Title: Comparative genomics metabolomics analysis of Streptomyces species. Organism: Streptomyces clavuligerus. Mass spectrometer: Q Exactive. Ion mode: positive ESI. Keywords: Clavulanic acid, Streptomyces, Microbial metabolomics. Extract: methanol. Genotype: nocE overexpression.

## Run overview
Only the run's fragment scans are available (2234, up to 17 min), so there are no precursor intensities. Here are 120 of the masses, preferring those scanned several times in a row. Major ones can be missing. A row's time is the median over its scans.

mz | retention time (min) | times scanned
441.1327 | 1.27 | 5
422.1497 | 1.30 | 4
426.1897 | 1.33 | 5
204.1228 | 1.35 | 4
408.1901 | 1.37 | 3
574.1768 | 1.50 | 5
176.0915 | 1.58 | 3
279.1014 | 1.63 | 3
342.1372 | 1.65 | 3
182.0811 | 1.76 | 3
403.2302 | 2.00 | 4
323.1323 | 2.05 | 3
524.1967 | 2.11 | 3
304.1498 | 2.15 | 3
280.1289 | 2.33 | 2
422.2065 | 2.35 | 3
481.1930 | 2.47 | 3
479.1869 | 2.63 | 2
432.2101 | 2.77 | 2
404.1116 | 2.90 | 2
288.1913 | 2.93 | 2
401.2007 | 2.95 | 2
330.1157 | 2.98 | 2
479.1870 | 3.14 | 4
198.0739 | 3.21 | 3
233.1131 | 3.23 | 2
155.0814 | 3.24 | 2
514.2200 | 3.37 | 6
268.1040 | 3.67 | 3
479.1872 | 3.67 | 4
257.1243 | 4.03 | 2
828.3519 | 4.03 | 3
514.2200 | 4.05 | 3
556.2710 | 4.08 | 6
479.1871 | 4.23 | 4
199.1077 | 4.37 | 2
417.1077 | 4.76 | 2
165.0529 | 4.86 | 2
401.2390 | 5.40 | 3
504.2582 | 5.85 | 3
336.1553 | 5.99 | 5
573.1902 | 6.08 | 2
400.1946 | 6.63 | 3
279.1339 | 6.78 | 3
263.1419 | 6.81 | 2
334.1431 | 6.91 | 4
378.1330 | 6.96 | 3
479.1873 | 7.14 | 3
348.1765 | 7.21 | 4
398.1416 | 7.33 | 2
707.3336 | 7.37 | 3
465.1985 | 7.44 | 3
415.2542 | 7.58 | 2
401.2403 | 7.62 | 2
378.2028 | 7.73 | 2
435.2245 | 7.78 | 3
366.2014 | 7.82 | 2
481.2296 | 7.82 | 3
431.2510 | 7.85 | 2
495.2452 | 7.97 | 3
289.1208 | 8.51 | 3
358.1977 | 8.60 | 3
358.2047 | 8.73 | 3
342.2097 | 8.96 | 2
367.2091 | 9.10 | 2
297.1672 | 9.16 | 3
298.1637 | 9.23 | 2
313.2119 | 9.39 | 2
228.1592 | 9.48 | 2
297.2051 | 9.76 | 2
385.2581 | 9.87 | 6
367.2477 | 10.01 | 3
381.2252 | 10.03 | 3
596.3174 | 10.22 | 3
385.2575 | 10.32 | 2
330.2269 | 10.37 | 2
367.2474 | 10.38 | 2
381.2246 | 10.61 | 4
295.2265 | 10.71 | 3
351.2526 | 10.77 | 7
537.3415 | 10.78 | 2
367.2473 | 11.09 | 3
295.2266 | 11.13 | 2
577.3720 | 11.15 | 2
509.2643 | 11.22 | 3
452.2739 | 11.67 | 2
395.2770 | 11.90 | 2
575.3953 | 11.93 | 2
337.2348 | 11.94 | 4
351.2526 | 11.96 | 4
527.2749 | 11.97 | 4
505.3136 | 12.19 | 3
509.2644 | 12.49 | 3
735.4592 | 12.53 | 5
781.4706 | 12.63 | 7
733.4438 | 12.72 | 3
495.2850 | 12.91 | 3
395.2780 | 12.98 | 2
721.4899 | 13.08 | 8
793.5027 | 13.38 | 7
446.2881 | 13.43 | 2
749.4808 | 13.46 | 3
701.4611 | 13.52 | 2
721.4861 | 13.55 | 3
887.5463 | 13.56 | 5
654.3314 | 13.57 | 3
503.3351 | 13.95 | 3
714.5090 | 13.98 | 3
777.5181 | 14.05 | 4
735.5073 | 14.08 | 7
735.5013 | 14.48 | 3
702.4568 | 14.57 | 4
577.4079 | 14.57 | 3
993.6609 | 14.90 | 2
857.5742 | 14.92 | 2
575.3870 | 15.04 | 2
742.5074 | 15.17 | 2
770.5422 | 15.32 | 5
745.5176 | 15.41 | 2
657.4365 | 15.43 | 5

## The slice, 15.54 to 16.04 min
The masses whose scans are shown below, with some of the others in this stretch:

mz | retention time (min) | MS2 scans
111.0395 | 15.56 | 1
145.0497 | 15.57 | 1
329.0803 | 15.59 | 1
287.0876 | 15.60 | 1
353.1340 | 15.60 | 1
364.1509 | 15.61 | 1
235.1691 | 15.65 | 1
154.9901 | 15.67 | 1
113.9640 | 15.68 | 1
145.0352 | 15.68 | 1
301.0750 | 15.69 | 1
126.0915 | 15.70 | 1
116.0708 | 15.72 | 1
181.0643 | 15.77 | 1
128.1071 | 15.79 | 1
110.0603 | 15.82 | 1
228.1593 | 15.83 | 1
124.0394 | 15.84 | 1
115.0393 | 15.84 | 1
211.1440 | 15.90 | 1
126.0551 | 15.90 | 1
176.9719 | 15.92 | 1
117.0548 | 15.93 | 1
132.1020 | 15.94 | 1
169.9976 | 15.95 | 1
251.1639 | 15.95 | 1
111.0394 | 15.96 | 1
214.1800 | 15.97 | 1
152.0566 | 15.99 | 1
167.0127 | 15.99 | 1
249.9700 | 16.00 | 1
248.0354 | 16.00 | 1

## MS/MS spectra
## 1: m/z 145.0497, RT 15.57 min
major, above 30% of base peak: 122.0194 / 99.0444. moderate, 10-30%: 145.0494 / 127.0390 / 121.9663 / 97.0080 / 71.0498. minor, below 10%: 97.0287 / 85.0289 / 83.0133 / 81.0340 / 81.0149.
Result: Ion formula C6H9O4+; adduct and structure open. A better scan would help confirm this.

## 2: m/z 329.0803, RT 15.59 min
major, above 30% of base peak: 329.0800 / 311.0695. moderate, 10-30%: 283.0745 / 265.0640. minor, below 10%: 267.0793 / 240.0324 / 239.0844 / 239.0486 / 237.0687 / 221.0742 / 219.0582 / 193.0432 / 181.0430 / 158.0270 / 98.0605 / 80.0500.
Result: Likely formula C13H16N2O6S ([M+H]+, ion C13H17N2O6S+). Class: Carboxylic acids and derivatives.
Chance of each structure for C13H16N2O6S [M+H]+: O=C(O)C1=NC(C(=O)O)CC(C=CNC(CCS)C(=O)O)=C1 (in silico) 20%; something else 80%
Assigned peaks: 329.0800 C13H17N2O6S+ (precursor); 311.0695 C13H15N2O5S+ (H2O lost); 283.0745 C12H15N2O4S+ (CH2O2 lost); 267.0793 C12H15N2O3S+ (CH2O3 lost); 265.0640 C12H13N2O3S+ (CH2O2 + H2O lost); 240.0324 C10H10NO4S+ (C3H7NO2 lost); 239.0486 C10H11N2O3S+ (C3H6O3 lost); 193.0432 C9H9N2OS+ (C4H8O5 lost)

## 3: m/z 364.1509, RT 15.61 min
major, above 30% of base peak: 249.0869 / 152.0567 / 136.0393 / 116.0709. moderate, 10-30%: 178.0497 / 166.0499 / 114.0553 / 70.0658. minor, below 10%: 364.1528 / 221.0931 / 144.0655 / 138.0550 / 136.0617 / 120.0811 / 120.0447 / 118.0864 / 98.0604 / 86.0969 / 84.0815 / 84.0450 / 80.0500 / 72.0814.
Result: By mass alone: 144.0655 C6H10NO3+, 116.0709 C5H10NO2+, 114.0553 C5H8NO2+, 98.0604 C5H8NO+, 86.0969 C5H12N+, 80.0500 C5H6N+, 70.0658 C4H8N+. Possible markers: 70.0658 (proline immonium).

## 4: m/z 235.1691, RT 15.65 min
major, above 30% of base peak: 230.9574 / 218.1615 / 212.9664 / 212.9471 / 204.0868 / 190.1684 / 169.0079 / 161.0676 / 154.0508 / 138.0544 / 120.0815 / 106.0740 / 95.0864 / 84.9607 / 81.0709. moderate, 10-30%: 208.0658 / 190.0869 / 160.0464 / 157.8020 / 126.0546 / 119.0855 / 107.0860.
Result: By mass alone: 119.0855 C9H11+, 107.0860 C8H11+.

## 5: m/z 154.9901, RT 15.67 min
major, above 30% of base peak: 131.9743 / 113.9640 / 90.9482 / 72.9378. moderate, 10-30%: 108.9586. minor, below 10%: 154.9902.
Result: Reads as inorganic or metal-containing ion.

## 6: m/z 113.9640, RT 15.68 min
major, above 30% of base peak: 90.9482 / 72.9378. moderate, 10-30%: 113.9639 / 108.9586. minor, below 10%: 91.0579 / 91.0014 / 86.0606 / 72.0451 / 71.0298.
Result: Likely iron adduct ion: FeC2H4NO+.

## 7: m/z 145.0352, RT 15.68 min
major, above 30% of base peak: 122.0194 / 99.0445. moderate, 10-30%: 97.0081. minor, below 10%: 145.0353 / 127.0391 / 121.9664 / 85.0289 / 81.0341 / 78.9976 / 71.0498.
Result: Not annotated.

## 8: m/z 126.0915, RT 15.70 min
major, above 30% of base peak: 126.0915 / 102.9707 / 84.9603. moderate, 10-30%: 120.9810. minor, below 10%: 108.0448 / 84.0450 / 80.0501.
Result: Ion formula C7H12NO+; adduct and structure open. A better scan would help confirm this. Some main peaks are unassigned, so the spectrum may be mixed.

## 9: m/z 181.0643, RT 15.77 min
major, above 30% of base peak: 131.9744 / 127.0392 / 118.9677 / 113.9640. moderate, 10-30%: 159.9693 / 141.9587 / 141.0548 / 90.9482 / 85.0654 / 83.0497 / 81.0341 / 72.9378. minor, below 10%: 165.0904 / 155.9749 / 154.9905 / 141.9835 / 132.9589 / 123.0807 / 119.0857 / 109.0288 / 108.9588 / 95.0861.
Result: By mass alone: 85.0654 C5H9O+, 81.0341 C5H5O+.

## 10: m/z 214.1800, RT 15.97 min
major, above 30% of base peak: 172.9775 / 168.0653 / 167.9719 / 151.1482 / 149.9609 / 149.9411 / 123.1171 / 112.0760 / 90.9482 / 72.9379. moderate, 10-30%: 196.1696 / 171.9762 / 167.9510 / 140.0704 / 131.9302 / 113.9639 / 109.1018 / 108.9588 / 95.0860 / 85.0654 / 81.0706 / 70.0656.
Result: Likely formula C12H23NO2 ([M+H]+, ion C12H24NO2+). Some main peaks are unassigned, so the spectrum may be mixed.

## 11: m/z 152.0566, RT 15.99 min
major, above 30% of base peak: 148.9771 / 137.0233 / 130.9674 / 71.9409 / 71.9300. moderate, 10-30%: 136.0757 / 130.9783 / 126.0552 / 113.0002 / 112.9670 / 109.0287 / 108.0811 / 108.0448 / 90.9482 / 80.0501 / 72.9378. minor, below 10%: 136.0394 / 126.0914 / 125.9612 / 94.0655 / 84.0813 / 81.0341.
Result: Ion formula probably C5H6N5O+. The call may need more than this one scan. Some main peaks are unassigned, so the spectrum may be mixed.

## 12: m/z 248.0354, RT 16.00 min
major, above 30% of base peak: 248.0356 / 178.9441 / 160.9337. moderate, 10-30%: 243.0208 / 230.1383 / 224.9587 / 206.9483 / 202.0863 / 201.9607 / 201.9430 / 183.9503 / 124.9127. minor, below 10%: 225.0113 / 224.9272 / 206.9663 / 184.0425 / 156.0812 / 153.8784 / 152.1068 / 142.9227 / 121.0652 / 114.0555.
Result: Reads as inorganic or metal-containing ion.

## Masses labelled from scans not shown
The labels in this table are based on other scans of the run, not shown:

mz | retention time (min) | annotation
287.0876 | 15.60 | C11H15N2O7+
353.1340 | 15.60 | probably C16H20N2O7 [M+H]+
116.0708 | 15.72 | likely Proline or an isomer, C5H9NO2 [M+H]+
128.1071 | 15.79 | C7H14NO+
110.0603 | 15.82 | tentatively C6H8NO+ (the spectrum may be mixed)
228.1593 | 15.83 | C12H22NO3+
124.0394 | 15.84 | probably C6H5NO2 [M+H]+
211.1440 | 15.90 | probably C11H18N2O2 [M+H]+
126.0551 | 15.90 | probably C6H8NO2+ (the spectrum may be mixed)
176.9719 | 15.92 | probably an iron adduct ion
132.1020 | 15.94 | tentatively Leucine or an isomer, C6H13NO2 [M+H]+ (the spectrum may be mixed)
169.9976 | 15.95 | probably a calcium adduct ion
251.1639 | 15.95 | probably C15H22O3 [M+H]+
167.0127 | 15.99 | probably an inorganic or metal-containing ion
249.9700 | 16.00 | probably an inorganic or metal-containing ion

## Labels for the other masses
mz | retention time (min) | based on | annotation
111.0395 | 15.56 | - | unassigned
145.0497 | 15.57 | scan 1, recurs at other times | probably C6H9O4+ (perhaps background, or a peak's tail)
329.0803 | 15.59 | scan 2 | probably C13H16N2O6S [M+H]+
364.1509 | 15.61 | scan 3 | unassigned
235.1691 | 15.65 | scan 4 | unassigned
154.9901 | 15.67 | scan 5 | probably an inorganic or metal-containing ion
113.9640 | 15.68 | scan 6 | probably an iron adduct ion
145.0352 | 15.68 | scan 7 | unassigned
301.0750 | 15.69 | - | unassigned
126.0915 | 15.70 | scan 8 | probably C7H12NO+ (the spectrum may be mixed)
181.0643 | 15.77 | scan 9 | unassigned
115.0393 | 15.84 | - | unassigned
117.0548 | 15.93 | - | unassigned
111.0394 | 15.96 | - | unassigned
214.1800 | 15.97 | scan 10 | probably C12H23NO2 [M+H]+ (the spectrum may be mixed)
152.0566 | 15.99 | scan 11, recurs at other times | tentatively C5H6N5O+ (the spectrum may be mixed) (perhaps background, or a peak's tail)
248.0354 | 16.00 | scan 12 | probably an inorganic or metal-containing ion